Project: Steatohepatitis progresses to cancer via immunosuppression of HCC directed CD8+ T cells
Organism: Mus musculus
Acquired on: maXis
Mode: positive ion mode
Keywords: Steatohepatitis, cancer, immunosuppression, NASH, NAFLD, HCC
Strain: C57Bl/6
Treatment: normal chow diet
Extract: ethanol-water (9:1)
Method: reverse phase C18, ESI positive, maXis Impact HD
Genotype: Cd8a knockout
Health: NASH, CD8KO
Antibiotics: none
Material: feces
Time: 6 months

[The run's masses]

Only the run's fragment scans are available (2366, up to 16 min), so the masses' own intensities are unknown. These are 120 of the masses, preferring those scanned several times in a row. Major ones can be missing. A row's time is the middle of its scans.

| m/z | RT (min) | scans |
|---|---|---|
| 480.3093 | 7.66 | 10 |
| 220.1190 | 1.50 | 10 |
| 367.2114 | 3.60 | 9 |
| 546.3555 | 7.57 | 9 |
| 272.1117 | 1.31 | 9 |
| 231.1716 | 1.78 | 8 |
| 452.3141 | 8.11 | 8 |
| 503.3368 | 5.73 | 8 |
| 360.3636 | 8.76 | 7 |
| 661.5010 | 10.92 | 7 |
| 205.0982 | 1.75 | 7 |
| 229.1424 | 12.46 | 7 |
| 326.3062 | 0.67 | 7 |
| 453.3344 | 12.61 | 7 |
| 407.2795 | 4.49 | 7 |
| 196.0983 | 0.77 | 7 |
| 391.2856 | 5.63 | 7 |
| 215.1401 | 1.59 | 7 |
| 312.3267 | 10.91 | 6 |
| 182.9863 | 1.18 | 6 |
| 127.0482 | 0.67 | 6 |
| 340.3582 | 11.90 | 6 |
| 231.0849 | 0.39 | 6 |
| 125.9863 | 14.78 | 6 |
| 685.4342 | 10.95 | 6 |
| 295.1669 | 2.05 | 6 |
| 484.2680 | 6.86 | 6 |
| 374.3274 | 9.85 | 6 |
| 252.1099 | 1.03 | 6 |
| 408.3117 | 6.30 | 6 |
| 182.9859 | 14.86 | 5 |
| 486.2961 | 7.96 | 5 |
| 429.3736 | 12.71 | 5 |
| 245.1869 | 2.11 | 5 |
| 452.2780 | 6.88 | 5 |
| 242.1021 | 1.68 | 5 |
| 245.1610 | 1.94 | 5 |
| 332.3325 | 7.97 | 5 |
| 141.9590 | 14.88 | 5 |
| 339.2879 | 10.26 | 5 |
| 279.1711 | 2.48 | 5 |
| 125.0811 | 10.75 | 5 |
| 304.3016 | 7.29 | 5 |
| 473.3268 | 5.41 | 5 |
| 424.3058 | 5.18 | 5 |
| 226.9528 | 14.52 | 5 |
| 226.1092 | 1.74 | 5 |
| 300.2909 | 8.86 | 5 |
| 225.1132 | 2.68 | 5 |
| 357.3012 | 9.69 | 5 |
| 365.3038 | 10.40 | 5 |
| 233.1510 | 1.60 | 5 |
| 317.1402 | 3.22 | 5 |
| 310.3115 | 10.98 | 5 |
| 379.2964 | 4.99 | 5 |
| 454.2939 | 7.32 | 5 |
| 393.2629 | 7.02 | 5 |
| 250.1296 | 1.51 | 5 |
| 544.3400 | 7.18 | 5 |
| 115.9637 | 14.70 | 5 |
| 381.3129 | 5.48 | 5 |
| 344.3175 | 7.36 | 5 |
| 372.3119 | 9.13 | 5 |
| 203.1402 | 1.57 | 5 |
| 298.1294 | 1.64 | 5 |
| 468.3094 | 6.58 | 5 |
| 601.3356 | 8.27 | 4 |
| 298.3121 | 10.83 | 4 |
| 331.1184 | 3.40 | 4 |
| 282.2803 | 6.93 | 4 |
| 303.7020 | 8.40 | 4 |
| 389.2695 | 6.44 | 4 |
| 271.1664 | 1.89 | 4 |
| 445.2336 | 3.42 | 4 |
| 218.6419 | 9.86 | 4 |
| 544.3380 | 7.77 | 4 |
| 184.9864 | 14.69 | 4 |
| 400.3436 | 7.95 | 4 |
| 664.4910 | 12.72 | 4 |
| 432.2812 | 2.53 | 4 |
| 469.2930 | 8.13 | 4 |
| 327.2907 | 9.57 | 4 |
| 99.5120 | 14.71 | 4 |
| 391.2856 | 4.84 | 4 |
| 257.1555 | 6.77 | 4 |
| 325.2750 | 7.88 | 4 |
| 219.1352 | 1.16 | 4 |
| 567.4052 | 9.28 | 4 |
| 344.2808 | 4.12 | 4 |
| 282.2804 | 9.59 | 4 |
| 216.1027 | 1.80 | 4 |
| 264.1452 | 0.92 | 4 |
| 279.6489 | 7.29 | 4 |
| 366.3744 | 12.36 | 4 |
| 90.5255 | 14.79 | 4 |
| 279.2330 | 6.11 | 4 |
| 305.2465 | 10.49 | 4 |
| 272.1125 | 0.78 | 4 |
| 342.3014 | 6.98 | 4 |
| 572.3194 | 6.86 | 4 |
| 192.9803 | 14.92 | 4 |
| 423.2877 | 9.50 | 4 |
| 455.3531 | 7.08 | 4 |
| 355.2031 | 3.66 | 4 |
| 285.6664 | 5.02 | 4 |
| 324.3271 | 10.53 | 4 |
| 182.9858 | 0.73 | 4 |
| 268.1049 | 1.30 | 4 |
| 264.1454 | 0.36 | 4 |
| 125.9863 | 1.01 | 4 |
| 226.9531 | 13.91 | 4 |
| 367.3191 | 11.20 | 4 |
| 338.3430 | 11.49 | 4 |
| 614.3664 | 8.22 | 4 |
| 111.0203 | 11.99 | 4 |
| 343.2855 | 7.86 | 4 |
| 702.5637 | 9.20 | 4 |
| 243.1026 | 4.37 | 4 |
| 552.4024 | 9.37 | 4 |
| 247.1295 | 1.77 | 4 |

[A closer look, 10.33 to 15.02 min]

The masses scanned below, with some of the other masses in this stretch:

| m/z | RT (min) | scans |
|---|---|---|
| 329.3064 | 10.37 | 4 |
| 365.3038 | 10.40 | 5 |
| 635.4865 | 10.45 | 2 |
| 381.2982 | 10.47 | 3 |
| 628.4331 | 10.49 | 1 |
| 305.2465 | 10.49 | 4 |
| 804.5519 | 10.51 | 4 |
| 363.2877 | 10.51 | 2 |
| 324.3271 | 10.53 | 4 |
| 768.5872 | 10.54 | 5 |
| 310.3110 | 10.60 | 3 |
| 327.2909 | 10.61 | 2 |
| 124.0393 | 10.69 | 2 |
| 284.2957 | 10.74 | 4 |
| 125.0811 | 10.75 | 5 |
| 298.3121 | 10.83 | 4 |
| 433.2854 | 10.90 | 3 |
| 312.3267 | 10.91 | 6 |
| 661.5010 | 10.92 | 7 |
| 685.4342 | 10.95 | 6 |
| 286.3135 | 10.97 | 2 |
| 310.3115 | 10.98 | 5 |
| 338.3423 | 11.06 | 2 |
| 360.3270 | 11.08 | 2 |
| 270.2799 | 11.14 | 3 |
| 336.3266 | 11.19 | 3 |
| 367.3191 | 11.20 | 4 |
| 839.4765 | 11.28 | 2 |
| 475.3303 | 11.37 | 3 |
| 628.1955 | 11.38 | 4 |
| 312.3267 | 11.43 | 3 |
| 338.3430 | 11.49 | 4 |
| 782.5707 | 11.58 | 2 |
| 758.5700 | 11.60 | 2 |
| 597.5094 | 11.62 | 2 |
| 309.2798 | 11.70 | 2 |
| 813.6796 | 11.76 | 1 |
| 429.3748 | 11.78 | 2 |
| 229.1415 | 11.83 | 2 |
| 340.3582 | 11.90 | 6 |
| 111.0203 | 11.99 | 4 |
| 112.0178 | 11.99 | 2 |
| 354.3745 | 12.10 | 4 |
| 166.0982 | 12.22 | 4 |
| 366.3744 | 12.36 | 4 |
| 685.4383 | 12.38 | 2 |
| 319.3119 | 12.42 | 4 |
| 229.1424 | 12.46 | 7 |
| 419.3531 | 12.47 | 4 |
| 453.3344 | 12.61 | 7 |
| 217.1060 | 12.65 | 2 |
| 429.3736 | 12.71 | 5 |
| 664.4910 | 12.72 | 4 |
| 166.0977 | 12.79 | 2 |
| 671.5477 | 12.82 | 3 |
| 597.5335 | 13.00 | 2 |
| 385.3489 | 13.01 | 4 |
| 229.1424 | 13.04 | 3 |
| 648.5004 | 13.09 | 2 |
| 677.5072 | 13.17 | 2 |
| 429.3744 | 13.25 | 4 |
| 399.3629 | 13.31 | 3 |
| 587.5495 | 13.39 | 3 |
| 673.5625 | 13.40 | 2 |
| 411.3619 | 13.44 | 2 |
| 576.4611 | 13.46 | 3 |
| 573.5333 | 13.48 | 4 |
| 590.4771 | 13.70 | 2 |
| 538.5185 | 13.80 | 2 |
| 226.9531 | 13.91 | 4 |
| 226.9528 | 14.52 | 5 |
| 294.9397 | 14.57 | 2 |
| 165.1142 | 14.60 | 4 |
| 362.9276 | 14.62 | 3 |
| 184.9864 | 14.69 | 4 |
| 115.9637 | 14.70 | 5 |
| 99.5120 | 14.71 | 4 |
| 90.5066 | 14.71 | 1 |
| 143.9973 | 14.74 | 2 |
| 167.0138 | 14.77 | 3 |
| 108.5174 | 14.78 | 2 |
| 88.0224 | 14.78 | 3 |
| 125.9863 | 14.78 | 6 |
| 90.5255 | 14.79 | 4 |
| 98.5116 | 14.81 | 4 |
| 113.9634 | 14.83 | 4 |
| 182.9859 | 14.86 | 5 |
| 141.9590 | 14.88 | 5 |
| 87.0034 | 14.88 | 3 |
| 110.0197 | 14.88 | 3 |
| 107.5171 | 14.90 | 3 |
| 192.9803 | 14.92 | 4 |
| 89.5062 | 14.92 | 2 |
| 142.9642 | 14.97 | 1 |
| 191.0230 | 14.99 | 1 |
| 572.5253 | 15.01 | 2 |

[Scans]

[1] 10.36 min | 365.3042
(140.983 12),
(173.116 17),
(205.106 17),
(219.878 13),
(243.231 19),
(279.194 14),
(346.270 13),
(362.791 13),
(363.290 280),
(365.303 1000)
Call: The ion is C21H42NaO3+. Another ion of the same compound would help confirm this.

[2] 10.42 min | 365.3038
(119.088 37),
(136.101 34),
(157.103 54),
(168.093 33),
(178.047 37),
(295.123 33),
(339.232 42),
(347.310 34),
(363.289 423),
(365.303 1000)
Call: The ion is C21H42NaO3+. Another ion of the same compound would help confirm this.

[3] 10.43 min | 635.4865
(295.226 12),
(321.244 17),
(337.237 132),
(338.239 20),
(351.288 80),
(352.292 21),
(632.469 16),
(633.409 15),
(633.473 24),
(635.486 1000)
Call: Tentative composition C36H68NaO7+.
Annotated peaks: 321.244 C20H33O3+; 351.288 C20H40NaO3+; 635.486 precursor

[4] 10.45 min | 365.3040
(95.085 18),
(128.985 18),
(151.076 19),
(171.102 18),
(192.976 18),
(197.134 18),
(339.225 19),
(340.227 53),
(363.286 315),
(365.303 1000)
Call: The ion is C21H42NaO3+. Another ion of the same compound would help confirm this.

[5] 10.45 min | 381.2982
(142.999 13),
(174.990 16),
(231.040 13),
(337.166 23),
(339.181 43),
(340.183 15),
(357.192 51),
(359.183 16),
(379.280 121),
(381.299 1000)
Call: Tentative composition C21H42NaO4+. This scan alone may not settle the call.

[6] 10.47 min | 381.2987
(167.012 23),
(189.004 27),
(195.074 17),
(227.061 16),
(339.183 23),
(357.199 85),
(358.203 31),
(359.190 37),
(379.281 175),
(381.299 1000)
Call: Tentative composition C21H42NaO4+. This scan alone may not settle the call.

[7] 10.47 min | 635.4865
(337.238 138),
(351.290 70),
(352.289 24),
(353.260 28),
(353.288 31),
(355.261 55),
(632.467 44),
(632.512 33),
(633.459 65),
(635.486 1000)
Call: Tentative composition C36H68NaO7+. This scan alone may not settle the call.

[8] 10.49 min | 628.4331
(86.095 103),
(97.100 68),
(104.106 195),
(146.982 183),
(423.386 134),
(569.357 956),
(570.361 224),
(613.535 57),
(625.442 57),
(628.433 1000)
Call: Tentatively the lipid LPC 24:1 (C32H64NO7P, [M+Na]+). This scan alone may not settle the call.
Annotated peaks: 104.106 C5H14NO+; 146.982 C2H5NaO4P+; 423.386 C27H51O3+; 569.357 C29H55NaO7P+ (C3H9N lost); 628.433 precursor

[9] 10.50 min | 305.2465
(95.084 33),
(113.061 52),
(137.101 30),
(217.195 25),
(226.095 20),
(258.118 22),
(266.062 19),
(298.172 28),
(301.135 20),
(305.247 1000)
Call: Tentative composition C20H33O2+. This scan alone may not settle the call.

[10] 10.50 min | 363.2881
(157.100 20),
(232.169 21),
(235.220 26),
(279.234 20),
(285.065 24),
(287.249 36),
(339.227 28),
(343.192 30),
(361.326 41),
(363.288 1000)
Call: Tentative composition C21H40NaO3+. Another ion of the same compound would help confirm this.

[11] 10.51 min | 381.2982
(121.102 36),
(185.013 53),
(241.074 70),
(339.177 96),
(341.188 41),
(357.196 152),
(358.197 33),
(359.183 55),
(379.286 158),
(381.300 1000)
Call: Tentative composition C21H42NaO4+. This scan alone may not settle the call.

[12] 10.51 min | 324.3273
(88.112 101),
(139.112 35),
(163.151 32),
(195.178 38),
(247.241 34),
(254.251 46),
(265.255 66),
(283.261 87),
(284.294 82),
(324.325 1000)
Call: Tentative composition C21H42NO+. This scan alone may not settle the call.

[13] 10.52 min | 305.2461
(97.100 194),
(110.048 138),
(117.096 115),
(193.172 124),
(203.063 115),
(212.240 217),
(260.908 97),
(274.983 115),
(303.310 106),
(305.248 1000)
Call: Tentative composition C20H33O2+. This scan alone may not settle the call.

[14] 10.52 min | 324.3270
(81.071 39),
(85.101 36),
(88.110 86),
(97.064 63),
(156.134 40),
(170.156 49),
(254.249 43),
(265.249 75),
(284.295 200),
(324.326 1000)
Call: Tentative composition C21H42NO+.

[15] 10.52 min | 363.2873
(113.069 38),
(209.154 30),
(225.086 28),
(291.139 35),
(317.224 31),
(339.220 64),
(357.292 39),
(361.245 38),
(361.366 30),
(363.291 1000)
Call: Tentative composition C21H40NaO3+. Another ion of the same compound would help confirm this.

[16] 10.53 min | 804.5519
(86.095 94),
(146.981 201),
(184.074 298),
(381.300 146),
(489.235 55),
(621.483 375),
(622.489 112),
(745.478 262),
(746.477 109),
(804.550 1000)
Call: Tentatively the lipid PC 36:4 (C44H80NO8P, [M+Na]+).
Annotated peaks: 146.981 C2H5NaO4P+; 745.478 C41H71NaO8P+ (C3H9N lost); 746.477 C40H70NNaO8P+ (C4H10 lost); 804.550 precursor

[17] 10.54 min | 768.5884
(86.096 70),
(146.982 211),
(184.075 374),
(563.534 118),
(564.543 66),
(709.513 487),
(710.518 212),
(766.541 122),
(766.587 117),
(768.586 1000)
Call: Tentatively the lipid PC O-34:1 (C42H84NO7P, [M+Na]+). This scan alone may not settle the call.
Annotated peaks: 146.982 C2H5NaO4P+; 709.513 C39H75NaO7P+ (C3H9N lost); 768.586 precursor

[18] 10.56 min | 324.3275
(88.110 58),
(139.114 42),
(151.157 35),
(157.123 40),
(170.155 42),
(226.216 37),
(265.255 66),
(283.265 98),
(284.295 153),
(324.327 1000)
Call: Tentative composition C21H42NO+. This scan alone may not settle the call.

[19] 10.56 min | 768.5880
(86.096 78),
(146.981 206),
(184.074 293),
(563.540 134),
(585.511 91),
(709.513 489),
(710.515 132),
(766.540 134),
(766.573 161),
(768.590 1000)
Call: Likely the lipid PC O-34:1 (C42H84NO7P, [M+Na]+).
Annotated peaks: 86.096 C5H12N+; 709.513 C39H75NaO7P+ (C3H9N lost); 768.590 precursor

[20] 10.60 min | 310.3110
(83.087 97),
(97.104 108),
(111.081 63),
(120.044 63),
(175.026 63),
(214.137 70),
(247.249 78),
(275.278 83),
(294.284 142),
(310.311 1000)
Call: Tentative composition C20H40NO+.

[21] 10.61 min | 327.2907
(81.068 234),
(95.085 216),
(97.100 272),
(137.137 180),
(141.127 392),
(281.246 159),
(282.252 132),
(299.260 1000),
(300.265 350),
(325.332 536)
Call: Tentative composition C20H39O3+. This scan alone may not settle the call.

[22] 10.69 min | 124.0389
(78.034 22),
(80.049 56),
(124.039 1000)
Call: [M+H]+ of C6H5NO2; best candidate, uncertain: nicotinic acid, O=C(O)c1cccnc1. Likely class: Pyridines and derivatives. This scan alone may not settle the call.
Possible structures for C6H5NO2 [M+H]+ (probability): nicotinic acid, O=C(O)c1cccnc1 65%; 3,4-didehydro-1,2-dihydropyridine-6-carboxylic acid, O=C(O)C1=CC#CCN1 4%; 1,4-dihydrofuro[3,4-b]pyrrol-6-one, O=C1OCc2cc[nH]c21 3%; other 28%
Annotated peaks: 78.034 C5H4N+ (CH2O2 lost); 80.049 C5H6N+ (CO2 lost); 124.039 precursor

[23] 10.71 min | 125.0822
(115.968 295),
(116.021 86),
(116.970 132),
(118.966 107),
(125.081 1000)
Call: Tentative composition C5H9N4+. This scan alone may not settle the call.

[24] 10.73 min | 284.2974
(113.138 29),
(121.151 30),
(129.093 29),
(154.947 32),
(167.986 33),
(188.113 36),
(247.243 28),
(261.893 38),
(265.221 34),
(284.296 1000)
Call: Tentative composition C18H38NO+. This scan alone may not settle the call.

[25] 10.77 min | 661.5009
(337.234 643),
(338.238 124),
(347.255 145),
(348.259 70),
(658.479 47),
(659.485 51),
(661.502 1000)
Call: Formula candidates: C35H69N2O9+, score 0.09. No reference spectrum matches.

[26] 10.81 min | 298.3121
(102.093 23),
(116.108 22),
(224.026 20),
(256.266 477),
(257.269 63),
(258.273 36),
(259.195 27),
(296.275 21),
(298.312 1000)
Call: Ion C19H40NO+, likely [M+H]+ of C19H39NO; structure open. This scan alone may not settle the call.
Possible structures for C19H39NO [M+H]+ (probability): Hexadecanoic acid propylamide, CCCCCCCCCCCCCCCC(=O)NCCC 17%; Palmitoylisopropylamide, CCCCCCCCCCCCCCCC(=O)NC(C)C 3%; other 80%
Annotated peaks: 116.108 C6H14NO+ (C13H26 lost); 256.266 C16H34NO+ (C3H6 lost); 298.312 precursor

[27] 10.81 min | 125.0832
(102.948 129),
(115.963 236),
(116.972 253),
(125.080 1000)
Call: Tentative composition C5H9N4+. This scan alone may not settle the call.

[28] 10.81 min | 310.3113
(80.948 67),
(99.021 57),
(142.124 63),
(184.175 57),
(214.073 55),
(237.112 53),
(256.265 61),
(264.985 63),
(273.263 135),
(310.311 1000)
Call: Tentative composition C20H40NO+.

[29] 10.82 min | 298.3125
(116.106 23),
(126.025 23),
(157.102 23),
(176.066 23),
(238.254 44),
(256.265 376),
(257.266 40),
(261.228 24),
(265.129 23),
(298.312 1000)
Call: Ion C19H40NO+, likely [M+H]+ of C19H39NO; structure open. This scan alone may not settle the call.
Annotated peaks: 238.254 C16H32N+ (C3H8O lost); 256.265 C16H34NO+ (C3H6 lost); 298.312 precursor

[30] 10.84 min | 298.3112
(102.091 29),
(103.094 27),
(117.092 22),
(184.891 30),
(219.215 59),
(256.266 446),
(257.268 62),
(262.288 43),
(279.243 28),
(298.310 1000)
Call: Ion C19H40NO+, likely [M+H]+ of C19H39NO; structure open.
Possible structures for C19H39NO [M+H]+ (probability): Hexadecanoic acid propylamide, CCCCCCCCCCCCCCCC(=O)NCCC 16%; other 84%
Annotated peaks: 102.091 C5H12NO+ (C14H28 lost); 256.266 C16H34NO+ (C3H6 lost); 298.310 precursor

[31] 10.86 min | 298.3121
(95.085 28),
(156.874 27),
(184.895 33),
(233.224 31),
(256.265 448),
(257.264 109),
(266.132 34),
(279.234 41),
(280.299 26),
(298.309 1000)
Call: Losses from the precursor: C3H6 to 256.265. Formula candidates: C19H40NO+, score 0.38. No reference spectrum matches.

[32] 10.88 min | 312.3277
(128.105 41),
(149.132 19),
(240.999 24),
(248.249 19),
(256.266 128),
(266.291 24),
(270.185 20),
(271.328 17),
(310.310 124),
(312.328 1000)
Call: Tentative composition C20H42NO+. This scan alone may not settle the call.

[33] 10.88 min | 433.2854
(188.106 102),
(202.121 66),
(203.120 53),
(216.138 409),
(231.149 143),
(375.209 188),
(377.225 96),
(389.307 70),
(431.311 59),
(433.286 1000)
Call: [M+H]+ of C28H36N2O2; best candidate, uncertain: CCOc1ccc2c(c1)C(C)=CC(C)(C)N2c1cc(OCC)cc2c1NC(C)(C)C=C2C.
Possible structures for C28H36N2O2 [M+H]+ (probability): CCOc1ccc2c(c1)C(C)=CC(C)(C)N2c1cc(OCC)cc2c1NC(C)(C)C=C2C 69%; other 31%
Annotated peaks: 203.120 C12H15N2O+; 216.138 C14H18NO+; 231.149 C14H19N2O+; 375.209 C24H27N2O2+ (C4H10 lost); 377.225 C24H29N2O2+ (C4H8 lost); 433.286 precursor

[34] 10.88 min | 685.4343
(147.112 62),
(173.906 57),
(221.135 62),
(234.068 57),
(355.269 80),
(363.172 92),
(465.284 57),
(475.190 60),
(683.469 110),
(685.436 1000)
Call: Tentative composition C42H63NaO4P+. Another ion of the same compound would help confirm this.

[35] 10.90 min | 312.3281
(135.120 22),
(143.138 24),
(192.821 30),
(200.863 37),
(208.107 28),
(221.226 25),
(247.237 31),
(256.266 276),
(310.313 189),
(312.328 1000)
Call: Tentative composition C20H42NO+. This scan alone may not settle the call.

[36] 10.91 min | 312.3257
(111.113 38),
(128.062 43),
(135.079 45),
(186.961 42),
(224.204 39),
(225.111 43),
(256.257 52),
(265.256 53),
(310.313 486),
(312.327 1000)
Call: Tentative composition C20H42NO+. This scan alone may not settle the call.

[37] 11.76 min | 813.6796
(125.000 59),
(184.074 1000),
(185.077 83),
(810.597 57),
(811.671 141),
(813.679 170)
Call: [M+H]+ of SM 42:2;O2, C47H93N2O6P.
Annotated peaks: 125.000 C2H6O4P+; 184.074 C5H15NO4P+; 813.679 precursor

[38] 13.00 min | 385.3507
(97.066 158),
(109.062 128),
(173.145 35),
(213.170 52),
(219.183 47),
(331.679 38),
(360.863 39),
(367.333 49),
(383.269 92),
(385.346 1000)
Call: Small ions: 97.066 C6H9O+. Formula: undetermined. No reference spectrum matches.

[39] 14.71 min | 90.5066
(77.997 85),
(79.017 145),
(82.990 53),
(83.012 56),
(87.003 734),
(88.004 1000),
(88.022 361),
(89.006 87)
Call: Formula: undetermined. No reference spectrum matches.

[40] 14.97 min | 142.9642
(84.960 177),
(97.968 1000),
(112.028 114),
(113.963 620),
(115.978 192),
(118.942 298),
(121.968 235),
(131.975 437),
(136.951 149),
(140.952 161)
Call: Likely inorganic or metal-containing ion.

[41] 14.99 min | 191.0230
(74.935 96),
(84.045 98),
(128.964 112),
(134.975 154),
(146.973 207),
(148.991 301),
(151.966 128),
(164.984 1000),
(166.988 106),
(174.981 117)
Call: Small ions: 84.045 C4H6NO+. Formula: undetermined. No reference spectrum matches.

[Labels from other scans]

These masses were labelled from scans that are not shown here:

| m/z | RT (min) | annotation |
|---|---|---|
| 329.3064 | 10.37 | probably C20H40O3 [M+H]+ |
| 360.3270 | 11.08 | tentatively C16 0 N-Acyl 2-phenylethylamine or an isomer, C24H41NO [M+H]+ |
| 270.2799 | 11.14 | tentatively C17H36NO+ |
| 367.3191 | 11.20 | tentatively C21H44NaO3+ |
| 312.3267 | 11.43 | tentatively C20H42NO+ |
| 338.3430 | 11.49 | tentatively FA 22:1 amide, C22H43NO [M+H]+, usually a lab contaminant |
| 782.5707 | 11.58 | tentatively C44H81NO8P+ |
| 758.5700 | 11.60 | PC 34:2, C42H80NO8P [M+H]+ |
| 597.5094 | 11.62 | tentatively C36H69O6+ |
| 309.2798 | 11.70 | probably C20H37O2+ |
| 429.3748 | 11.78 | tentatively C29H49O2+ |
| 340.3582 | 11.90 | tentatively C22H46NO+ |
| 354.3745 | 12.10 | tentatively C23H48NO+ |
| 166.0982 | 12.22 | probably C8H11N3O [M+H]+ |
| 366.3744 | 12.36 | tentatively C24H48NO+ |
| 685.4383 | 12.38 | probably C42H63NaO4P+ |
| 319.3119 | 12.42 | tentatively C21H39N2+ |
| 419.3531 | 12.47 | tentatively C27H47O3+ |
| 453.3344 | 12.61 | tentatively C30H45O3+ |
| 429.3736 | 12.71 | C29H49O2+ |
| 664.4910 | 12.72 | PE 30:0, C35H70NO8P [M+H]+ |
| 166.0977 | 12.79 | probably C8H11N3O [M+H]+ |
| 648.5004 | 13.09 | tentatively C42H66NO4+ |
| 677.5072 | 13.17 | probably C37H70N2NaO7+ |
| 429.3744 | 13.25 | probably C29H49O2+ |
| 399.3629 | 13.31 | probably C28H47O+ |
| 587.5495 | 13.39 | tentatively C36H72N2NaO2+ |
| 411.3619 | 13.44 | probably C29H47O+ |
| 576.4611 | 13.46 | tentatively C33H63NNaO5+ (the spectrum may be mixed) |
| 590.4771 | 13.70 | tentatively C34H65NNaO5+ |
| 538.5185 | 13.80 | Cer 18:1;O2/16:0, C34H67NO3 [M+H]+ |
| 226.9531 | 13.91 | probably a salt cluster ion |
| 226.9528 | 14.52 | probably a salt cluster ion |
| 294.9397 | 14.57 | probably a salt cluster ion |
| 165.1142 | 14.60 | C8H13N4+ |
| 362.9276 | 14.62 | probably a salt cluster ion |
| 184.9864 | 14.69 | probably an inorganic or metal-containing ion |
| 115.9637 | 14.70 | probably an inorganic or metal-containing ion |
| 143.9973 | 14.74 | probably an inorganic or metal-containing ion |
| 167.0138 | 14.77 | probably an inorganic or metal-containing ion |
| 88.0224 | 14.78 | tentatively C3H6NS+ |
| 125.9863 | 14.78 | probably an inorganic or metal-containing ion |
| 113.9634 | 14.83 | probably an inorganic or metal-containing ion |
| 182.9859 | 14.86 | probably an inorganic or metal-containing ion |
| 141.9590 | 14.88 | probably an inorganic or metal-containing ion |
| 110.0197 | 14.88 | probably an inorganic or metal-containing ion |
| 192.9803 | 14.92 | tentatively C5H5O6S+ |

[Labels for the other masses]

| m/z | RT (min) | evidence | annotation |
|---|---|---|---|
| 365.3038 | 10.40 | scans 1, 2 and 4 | probably C21H42NaO3+ |
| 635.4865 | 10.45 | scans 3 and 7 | tentatively C36H68NaO7+ |
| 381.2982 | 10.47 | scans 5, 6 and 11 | tentatively C21H42NaO4+ |
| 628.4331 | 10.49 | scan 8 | tentatively LPC 24:1, C32H64NO7P [M+Na]+ |
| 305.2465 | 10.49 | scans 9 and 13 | tentatively C20H33O2+ |
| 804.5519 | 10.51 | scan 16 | tentatively PC 36:4, C44H80NO8P [M+Na]+ |
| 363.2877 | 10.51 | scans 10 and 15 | tentatively C21H40NaO3+ |
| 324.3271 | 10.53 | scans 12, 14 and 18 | tentatively C21H42NO+ |
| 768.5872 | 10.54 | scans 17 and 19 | likely PC O-34:1, C42H84NO7P [M+Na]+ |
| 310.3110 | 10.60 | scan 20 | tentatively C20H40NO+ |
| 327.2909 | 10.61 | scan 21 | tentatively C20H39O3+ |
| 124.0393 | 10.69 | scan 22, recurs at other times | tentatively nicotinic acid, C6H5NO2 [M+H]+ (perhaps background, or a peak's tail) |
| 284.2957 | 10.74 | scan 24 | tentatively C18H38NO+ |
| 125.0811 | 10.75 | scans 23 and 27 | tentatively C5H9N4+ |
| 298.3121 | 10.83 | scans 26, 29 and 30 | probably C19H39NO [M+H]+ |
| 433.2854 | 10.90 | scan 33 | tentatively CCOc1ccc2c(c1)C(C)=CC(C)(C)N2c1cc(OCC)cc2c1NC(C)(C)C=C2C, C28H36N2O2 [M+H]+, usually a lab contaminant |
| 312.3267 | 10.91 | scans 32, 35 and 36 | tentatively C20H42NO+ |
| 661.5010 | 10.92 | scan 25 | unknown |
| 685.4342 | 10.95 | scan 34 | tentatively C42H63NaO4P+ |
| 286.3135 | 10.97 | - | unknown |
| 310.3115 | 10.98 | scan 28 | tentatively C20H40NO+ |
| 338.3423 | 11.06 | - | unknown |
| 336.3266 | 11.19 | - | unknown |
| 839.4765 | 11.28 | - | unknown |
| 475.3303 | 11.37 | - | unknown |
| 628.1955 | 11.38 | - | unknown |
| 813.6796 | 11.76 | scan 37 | SM 42:2;O2, C47H93N2O6P [M+H]+ |
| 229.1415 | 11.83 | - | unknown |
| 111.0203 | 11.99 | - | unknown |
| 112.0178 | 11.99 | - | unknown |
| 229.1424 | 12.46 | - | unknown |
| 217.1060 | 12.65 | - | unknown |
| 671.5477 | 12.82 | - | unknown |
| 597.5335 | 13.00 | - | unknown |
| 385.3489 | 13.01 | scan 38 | unknown |
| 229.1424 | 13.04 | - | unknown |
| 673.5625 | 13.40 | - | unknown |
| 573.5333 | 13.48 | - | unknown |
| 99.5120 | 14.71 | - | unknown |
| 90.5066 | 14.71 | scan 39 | unknown |
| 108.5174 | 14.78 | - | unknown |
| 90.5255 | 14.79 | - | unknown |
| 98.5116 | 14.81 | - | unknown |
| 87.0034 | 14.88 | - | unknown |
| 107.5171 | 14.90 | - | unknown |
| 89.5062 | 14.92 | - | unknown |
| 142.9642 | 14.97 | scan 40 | probably an inorganic or metal-containing ion |
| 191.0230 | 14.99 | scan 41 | unknown |
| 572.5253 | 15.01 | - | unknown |